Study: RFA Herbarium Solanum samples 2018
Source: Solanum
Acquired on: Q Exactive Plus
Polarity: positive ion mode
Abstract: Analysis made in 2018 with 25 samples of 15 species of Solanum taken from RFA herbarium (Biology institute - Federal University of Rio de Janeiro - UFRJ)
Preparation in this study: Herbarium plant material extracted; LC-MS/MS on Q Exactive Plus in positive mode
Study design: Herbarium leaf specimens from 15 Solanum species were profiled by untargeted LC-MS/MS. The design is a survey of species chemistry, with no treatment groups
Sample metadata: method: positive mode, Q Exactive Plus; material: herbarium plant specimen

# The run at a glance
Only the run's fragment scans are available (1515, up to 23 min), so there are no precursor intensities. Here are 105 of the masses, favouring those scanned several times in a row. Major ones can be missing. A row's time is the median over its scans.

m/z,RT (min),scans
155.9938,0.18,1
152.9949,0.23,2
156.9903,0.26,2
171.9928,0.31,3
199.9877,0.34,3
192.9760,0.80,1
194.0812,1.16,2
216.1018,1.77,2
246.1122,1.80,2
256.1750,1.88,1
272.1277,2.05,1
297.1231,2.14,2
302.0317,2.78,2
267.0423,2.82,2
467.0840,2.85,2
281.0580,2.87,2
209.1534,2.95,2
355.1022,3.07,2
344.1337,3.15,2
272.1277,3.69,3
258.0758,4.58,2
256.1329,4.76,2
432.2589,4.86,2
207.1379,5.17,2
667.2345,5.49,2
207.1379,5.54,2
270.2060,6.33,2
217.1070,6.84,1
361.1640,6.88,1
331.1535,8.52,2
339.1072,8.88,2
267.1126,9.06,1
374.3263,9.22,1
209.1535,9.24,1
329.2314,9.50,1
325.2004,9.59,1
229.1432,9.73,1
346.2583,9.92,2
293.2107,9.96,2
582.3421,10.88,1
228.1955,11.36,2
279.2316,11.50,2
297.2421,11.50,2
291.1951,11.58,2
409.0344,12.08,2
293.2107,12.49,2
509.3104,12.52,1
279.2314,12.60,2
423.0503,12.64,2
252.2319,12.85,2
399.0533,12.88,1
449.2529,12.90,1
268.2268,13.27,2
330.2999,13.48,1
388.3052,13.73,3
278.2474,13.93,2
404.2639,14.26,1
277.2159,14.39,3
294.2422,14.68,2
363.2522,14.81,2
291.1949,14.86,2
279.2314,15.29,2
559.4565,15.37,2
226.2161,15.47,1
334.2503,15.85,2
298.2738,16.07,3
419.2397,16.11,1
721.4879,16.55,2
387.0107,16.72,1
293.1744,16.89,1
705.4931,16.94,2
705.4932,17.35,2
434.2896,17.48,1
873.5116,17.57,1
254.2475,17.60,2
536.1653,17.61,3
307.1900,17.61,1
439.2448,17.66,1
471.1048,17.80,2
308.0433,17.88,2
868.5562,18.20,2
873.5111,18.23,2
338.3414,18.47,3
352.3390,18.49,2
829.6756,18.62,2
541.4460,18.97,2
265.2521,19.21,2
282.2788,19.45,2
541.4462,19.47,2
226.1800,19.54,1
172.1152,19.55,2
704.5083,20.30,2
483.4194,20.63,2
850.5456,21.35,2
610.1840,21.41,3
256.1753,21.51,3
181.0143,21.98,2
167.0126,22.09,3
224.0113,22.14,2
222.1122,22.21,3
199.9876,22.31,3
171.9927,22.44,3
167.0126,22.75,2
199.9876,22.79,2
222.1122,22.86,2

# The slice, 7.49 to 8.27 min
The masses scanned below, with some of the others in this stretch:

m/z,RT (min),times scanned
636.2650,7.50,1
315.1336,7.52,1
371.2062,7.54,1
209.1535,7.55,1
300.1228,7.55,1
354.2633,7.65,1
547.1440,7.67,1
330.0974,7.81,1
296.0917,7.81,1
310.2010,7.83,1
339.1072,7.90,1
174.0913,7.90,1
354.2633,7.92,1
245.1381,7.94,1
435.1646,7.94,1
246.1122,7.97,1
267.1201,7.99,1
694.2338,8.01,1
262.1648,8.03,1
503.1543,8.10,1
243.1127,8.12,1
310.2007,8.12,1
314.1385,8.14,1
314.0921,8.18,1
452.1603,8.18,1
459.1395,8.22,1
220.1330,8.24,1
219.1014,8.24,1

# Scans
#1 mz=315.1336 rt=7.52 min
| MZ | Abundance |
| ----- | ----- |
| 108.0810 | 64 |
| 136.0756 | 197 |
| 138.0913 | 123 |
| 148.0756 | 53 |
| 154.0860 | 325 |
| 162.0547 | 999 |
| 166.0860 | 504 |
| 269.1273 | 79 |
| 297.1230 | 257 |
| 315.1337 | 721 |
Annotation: C17H19N2O4+; most likely C17H18N2O4 as [M+H]+. No structure assigned. (p = 0.87).
Peaks: m/z 315.1337 C17H19N2O4+ (precursor); m/z 297.1230 C17H17N2O3+ loss of H2O; m/z 269.1273 C16H17N2O2+ loss of CH2O2; m/z 166.0860 C9H12NO2+ loss of C8H7NO2; m/z 162.0547 C9H8NO2+ loss of C8H11NO2; m/z 154.0860 C8H12NO2+ loss of C9H7NO2; m/z 148.0756 C9H10NO+ loss of C8H9NO3; m/z 138.0913 C8H12NO+ loss of C9H7NO3; m/z 136.0756 C8H10NO+ loss of C9H9NO3; m/z 108.0810 C7H10N+

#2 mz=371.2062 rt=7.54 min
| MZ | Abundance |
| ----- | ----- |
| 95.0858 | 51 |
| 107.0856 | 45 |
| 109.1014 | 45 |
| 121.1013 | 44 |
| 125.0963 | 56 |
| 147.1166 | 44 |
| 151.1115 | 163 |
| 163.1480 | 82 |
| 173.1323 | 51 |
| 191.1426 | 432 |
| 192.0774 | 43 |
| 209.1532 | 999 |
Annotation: C19H31O7+; most likely C19H30O7 as [M+H]+. No structure assigned. (p = 0.87).
Peaks: m/z 209.1532 C13H21O2+ loss of C6H10O5; m/z 191.1426 C13H19O+ loss of C6H12O6; m/z 173.1323 C13H17+ loss of C6H14O7; m/z 163.1480 C12H19+; m/z 151.1115 C10H15O+; m/z 147.1166 C11H15+; m/z 125.0963 C8H13O+; m/z 121.1013 C9H13+; m/z 109.1014 C8H13+; m/z 107.0856 C8H11+; m/z 95.0858 C7H11+

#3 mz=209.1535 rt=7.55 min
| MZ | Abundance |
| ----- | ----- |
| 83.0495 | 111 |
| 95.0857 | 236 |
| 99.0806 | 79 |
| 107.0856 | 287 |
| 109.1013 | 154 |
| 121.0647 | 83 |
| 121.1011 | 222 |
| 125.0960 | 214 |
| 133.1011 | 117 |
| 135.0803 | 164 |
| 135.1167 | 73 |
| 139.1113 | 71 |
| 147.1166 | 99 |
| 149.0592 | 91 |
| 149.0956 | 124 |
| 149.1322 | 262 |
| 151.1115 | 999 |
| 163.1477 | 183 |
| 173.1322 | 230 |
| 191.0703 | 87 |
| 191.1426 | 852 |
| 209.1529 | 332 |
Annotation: The ion is C13H21O2+. (p = 1.00).
Peaks: m/z 209.1529 C13H21O2+ (precursor); m/z 191.1426 C13H19O+ loss of H2O; m/z 173.1322 C13H17+ loss of 2 H2O; m/z 163.1477 C12H19+ loss of CH2O2; m/z 151.1115 C10H15O+ loss of C3H6O; m/z 149.1322 C11H17+ loss of C2H4O2; m/z 149.0956 C10H13O+ loss of C3H8O; m/z 147.1166 C11H15+ loss of C2H6O2; m/z 139.1113 C9H15O+ loss of C4H6O; m/z 135.1167 C10H15+ loss of C3H6O2; m/z 135.0803 C9H11O+ loss of C4H10O; m/z 133.1011 C10H13+ loss of C3H8O2; m/z 125.0960 C8H13O+ loss of C5H8O; m/z 121.1011 C9H13+ loss of C4H8O2; m/z 121.0647 C8H9O+ loss of C5H12O; m/z 109.1013 C8H13+ loss of C5H8O2; m/z 107.0856 C8H11+ loss of C5H10O2; m/z 99.0806 C6H11O+ loss of C7H10O; m/z 95.0857 C7H11+ loss of C6H10O2; m/z 83.0495 C5H7O+ loss of C8H14O

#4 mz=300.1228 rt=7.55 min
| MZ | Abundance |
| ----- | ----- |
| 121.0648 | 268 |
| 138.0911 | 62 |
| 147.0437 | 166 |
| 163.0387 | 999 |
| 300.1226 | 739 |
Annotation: The ion is C17H18NO4+. (p = 1.00). Class: Cinnamic acids and derivatives.
Peaks: m/z 300.1226 C17H18NO4+ (precursor); m/z 163.0387 C9H7O3+ loss of C8H11NO; m/z 147.0437 C9H7O2+ loss of C8H11NO2; m/z 138.0911 C8H12NO+ loss of C9H6O3; m/z 121.0648 C8H9O+ loss of C9H9NO3

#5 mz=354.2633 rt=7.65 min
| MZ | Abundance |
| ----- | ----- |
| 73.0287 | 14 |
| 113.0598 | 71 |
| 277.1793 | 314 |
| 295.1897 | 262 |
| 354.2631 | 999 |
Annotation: Best ion formula, uncertain: C20H36NO4+. (p = 0.86).
Peaks: m/z 354.2631 C20H36NO4+ (precursor); m/z 295.1897 C17H27O4+ loss of C3H9N; m/z 277.1793 C17H25O3+; m/z 113.0598 C6H9O2+; m/z 73.0287 C3H5O2+

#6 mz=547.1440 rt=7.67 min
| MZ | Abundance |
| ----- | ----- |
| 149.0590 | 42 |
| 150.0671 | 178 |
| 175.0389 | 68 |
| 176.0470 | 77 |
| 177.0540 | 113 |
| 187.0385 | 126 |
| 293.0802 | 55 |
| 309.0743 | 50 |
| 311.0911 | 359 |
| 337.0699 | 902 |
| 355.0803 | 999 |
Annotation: C26H27O13+; most likely C26H26O13 as [M+H]+. No structure assigned. (p = 0.85).
Peaks: m/z 355.0803 C19H15O7+ loss of C7H12O6; m/z 337.0699 C19H13O6+; m/z 311.0911 C18H15O5+; m/z 293.0802 C18H13O4+; m/z 187.0385 C11H7O3+; m/z 177.0540 C10H9O3+; m/z 175.0389 C10H7O3+; m/z 150.0671 C9H10O2+•; m/z 149.0590 C9H9O2+

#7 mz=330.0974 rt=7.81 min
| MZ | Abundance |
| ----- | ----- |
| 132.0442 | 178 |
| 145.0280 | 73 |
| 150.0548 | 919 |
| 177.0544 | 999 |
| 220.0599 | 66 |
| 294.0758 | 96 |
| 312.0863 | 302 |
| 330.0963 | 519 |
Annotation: Best ion formula, uncertain: C17H16NO6+. (p = 0.54).
Peaks: m/z 330.0963 C17H16NO6+ (precursor); m/z 312.0863 C17H14NO5+ loss of H2O; m/z 294.0758 C17H12NO4+ loss of 2 H2O; m/z 220.0599 C11H10NO4+ loss of C6H6O2; m/z 177.0544 C10H9O3+ loss of C7H7NO3; m/z 150.0548 C8H8NO2+ loss of C9H8O4; m/z 145.0280 C9H5O2+ loss of C8H11NO4; m/z 132.0442 C8H6NO+ loss of C9H10O5
Possible structures for C17H15NO6 [M+H]+ (probability): N-Feruloyl-5-hydroxyanthranilic acid, COc1cc(C=CC(=O)Nc2ccc(O)cc2C(=O)O)ccc1O (0.13); not listed (0.87)

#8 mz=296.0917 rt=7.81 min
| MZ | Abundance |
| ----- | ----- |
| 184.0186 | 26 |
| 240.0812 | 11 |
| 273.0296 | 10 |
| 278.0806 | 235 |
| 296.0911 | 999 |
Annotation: Neutral losses: H2O to 278.0806. Tentative formulas, best first: C17H14NO4+, score 0.93. If right, neutral C17H13NO4, [M+H]+.

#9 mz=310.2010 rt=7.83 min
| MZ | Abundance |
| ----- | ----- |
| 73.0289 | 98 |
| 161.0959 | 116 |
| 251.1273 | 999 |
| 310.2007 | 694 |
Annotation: C17H28NO4+; most likely C17H28NO4 as [M]+. No structure assigned. (p = 0.89).
Peaks: m/z 310.2007 C17H28NO4+ (precursor); m/z 251.1273 C14H19O4+ loss of C3H9N; m/z 161.0959 C11H13O+ loss of C6H15NO3; m/z 73.0289 C3H5O2+

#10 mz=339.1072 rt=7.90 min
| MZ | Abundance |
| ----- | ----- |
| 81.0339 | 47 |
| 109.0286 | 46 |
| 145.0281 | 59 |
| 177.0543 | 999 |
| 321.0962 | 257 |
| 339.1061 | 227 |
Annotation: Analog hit: Glucopyranose, 1-O-[(2E)-3-(2-hydroxyphenyl)-1-oxo-2-propen-1-yl]- | O=C(C=Cc1ccccc1O)OC1OC(CO)C(O)C(O)C1O | [M+H-H2O]+ | delta +30.0106 | +CH2O. That gives C16H19O8+. Treat the relationship as a lead only.
Peaks: m/z 339.1061 C16H19O8+ (precursor); m/z 321.0962 C16H17O7+ loss of H2O; m/z 177.0543 C10H9O3+ loss of C6H10O5; m/z 109.0286 C6H5O2+; m/z 81.0339 C5H5O+

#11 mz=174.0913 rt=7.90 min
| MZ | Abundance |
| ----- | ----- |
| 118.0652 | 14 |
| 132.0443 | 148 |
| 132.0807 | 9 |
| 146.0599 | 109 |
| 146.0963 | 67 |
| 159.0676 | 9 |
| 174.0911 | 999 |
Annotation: The ion is C11H12NO+. (p = 0.99).
Peaks: m/z 174.0911 C11H12NO+ (precursor); m/z 146.0963 C10H12N+ loss of CO; m/z 146.0599 C9H8NO+ loss of C2H4; m/z 132.0807 C9H10N+ loss of C2H2O; m/z 132.0443 C8H6NO+ loss of C3H6; m/z 118.0652 C8H8N+ loss of C3H4O
Possible structures for C11H13NO2 [M+H-H2O]+ (probability): 3-hydroxy-3-propyl-1H-indol-2-one, CCCC1(O)C(=O)Nc2ccccc21 (0.08); 3-(2-hydroxypropyl)-1H-indol-5-ol, CC(O)Cc1c[nH]c2ccc(O)cc12 (0.04); not listed (0.88)

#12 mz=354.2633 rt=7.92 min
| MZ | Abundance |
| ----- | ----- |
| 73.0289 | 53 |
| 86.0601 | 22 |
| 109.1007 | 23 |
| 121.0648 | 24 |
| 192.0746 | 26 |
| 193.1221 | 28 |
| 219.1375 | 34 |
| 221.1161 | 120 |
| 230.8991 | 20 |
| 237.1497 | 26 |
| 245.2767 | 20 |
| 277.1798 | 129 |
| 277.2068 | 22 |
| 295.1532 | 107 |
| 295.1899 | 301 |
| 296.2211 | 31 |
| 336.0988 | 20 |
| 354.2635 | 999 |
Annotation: Best ion formula, uncertain: C20H36NO4+. (p = 0.75).
Peaks: m/z 354.2635 C20H36NO4+ (precursor); m/z 296.2211 C17H30NO3+ loss of C3H6O; m/z 295.1899 C17H27O4+ loss of C3H9N; m/z 277.1798 C17H25O3+; m/z 193.1221 C12H17O2+ loss of C8H19NO2; m/z 121.0648 C8H9O+; m/z 109.1007 C8H13+; m/z 86.0601 C4H8NO+; m/z 73.0289 C3H5O2+

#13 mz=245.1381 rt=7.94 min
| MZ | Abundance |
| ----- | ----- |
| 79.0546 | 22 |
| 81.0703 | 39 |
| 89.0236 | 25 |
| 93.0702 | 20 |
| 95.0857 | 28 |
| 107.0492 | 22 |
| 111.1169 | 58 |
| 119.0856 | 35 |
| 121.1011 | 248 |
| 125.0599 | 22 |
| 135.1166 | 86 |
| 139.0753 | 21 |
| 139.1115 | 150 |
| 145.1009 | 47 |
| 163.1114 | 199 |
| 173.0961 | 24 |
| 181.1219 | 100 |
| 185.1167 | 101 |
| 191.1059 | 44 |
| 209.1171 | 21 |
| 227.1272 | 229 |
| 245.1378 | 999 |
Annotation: C12H21O5+; most likely C12H20O5 as [M+H]+. No structure assigned. (p = 0.93).
Peaks: m/z 245.1378 C12H21O5+ (precursor); m/z 227.1272 C12H19O4+ loss of H2O; m/z 209.1171 C12H17O3+ loss of 2 H2O; m/z 191.1059 C12H15O2+ loss of 3 H2O; m/z 185.1167 C10H17O3+ loss of C2H4O2; m/z 181.1219 C11H17O2+ loss of CH2O2 + H2O; m/z 173.0961 C12H13O+; m/z 163.1114 C11H15O+; m/z 145.1009 C11H13+; m/z 139.1115 C9H15O+ loss of C3H6O4; m/z 139.0753 C8H11O2+ loss of C4H10O3; m/z 135.1166 C10H15+ loss of C2H6O5; m/z 125.0599 C7H9O2+ loss of C5H12O3; m/z 121.1011 C9H13+ loss of C3H8O5; m/z 119.0856 C9H11+; m/z 111.1169 C8H15+ loss of C4H6O5; m/z 107.0492 C7H7O+; m/z 95.0857 C7H11+ loss of C5H10O5; m/z 93.0702 C7H9+ loss of C5H12O5; m/z 89.0236 C3H5O3+ loss of C9H16O2; m/z 81.0703 C6H9+ loss of C6H12O5; m/z 79.0546 C6H7+ loss of C6H14O5
Possible structures for C12H20O5 [M+H]+ (probability): Pandangolide 1a, CC1CCCCCC(O)C(=O)C(O)CC(=O)O1 (0.09); 6-[5-(carboxymethyl)oxolan-2-yl]hexanoic acid, O=C(O)CCCCCC1CCC(CC(=O)O)O1 (0.05); O=C(O)CCCCCCCC1OC(=O)CC1O (0.03); not listed (0.83)

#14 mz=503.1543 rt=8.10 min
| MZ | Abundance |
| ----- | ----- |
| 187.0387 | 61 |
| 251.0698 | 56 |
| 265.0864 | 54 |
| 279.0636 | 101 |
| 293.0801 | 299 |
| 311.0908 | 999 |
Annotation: Best ion formula, uncertain: C25H27O11+. (p = 0.83).
Peaks: m/z 311.0908 C18H15O5+ loss of C7H12O6; m/z 293.0801 C18H13O4+; m/z 265.0864 C17H13O3+; m/z 251.0698 C16H11O3+; m/z 187.0387 C11H7O3+

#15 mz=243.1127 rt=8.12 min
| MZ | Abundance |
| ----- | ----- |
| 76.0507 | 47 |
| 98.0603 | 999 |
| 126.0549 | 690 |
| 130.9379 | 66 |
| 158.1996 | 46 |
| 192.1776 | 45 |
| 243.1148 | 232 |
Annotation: C14H15N2O2+; most likely C14H14N2O2 as [M+H]+. No structure assigned. (p = 0.90).
Peaks: m/z 243.1148 C14H15N2O2+ (precursor); m/z 126.0549 C6H8NO2+ loss of C8H7N; m/z 98.0603 C5H8NO+ loss of C9H7NO

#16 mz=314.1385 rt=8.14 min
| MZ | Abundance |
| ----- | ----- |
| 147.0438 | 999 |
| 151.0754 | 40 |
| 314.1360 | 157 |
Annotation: The ion is C18H20NO4+. (p = 0.95). Class: Cinnamic acids and derivatives.
Peaks: m/z 314.1360 C18H20NO4+ (precursor); m/z 151.0754 C9H11O2+ loss of C9H9NO2; m/z 147.0438 C9H7O2+ loss of C9H13NO2

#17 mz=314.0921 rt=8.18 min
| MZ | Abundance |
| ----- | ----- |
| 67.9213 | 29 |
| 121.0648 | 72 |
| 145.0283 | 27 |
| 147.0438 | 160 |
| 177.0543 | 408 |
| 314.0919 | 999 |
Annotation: Small ions: 121.0648 C8H9O+.

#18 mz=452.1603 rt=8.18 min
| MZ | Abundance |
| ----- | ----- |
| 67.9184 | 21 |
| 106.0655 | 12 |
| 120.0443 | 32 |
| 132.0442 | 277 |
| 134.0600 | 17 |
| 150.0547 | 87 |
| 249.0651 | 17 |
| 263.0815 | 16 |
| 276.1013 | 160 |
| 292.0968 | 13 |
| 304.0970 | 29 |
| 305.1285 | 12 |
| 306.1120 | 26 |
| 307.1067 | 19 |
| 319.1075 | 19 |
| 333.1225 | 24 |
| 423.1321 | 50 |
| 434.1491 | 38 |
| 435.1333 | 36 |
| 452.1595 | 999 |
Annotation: C27H22N3O4+; most likely C27H21N3O4 as [M+H]+. No structure assigned. (p = 0.84).
Peaks: m/z 452.1595 C27H22N3O4+ (precursor); m/z 435.1333 C27H19N2O4+ loss of NH3; m/z 434.1491 C27H20N3O3+ loss of H2O; m/z 333.1225 C20H17N2O3+ loss of C7H5NO; m/z 319.1075 C19H15N2O3+ loss of C8H7NO; m/z 307.1067 C18H15N2O3+ loss of C9H7NO; m/z 306.1120 C19H16NO3+ loss of C8H6N2O; m/z 305.1285 C19H17N2O2+ loss of C8H5NO2; m/z 304.0970 C19H14NO3+ loss of C8H8N2O; m/z 292.0968 C18H14NO3+ loss of C9H8N2O; m/z 276.1013 C18H14NO2+ loss of C9H8N2O2; m/z 263.0815 C16H11N2O2+ loss of C11H11NO2; m/z 249.0651 C15H9N2O2+; m/z 150.0547 C8H8NO2+; m/z 134.0600 C8H8NO+; m/z 132.0442 C8H6NO+; m/z 120.0443 C7H6NO+; m/z 106.0655 C7H8N+

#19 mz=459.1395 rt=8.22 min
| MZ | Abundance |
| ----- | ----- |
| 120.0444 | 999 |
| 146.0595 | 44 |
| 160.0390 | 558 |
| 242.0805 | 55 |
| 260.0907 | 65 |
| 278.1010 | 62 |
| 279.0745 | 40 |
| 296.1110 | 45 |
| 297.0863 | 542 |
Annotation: C22H23N2O9+; most likely C22H22N2O9 as [M+H]+. No structure assigned. (p = 0.98). Class: Benzene and substituted derivatives.
Peaks: m/z 297.0863 C16H13N2O4+ loss of C6H10O5; m/z 260.0907 C14H14NO4+ loss of C8H9NO5; m/z 242.0805 C14H12NO3+; m/z 160.0390 C9H6NO2+; m/z 146.0595 C9H8NO+; m/z 120.0444 C7H6NO+

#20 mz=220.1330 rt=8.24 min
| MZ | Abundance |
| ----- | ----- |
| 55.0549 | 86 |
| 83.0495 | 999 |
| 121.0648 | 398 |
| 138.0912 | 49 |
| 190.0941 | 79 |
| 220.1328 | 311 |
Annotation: The ion is C13H18NO2+. (p = 1.00). Class: Phenols.
Peaks: m/z 220.1328 C13H18NO2+ (precursor); m/z 138.0912 C8H12NO+ loss of C5H6O; m/z 121.0648 C8H9O+ loss of C5H9NO; m/z 83.0495 C5H7O+ loss of C8H11NO; m/z 55.0549 C4H7+ loss of C9H11NO2

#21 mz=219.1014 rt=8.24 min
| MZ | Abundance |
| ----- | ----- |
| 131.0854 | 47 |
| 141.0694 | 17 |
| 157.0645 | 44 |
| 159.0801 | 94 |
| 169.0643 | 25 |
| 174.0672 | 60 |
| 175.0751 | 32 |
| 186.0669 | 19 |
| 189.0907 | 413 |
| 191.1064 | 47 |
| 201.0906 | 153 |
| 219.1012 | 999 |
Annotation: The ion is C13H15O3+. (p = 1.00).
Peaks: m/z 219.1012 C13H15O3+ (precursor); m/z 201.0906 C13H13O2+ loss of H2O; m/z 191.1064 C12H15O2+ loss of CO; m/z 189.0907 C12H13O2+ loss of CH2O; m/z 175.0751 C11H11O2+ loss of C2H4O; m/z 174.0672 C11H10O2+•; m/z 169.0643 C12H9O+; m/z 159.0801 C11H11O+ loss of C2H4O2; m/z 157.0645 C11H9O+ loss of C2H6O2; m/z 141.0694 C11H9+ loss of C2H6O3; m/z 131.0854 C10H11+ loss of C3H4O3

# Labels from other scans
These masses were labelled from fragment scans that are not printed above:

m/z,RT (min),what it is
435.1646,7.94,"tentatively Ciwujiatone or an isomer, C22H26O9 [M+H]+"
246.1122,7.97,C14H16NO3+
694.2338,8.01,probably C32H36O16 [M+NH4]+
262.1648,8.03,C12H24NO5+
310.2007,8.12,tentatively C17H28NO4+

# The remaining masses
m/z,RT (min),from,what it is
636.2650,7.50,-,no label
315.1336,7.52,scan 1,probably C17H18N2O4 [M+H]+
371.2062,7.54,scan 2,probably C19H30O7 [M+H]+
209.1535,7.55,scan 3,C13H21O2+
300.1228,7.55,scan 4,C17H18NO4+
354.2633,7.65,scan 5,tentatively C20H36NO4+
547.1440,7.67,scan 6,probably C26H26O13 [M+H]+
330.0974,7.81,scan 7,tentatively C17H16NO6+
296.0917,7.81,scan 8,no label
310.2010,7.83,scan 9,probably C17H28NO4 [M]+
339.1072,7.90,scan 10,C16H19O8+
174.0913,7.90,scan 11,C11H12NO+
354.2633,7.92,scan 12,tentatively C20H36NO4+
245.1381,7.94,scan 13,probably C12H20O5 [M+H]+
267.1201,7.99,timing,probably [M+Na]+ of the molecule that gives 245.1381 (C12H20O5)
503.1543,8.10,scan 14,tentatively C25H27O11+
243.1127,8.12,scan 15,probably C14H14N2O2 [M+H]+
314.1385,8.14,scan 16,C18H20NO4+
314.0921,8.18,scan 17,no label
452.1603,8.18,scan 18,probably C27H21N3O4 [M+H]+
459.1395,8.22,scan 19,probably C22H22N2O9 [M+H]+
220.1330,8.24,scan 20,C13H18NO2+
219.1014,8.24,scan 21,C13H15O3+

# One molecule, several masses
- At 7.94 min, 2 masses probably come from one molecule, C12H20O5: 245.1381 [M+H]+ and 267.1201 [M+Na]+.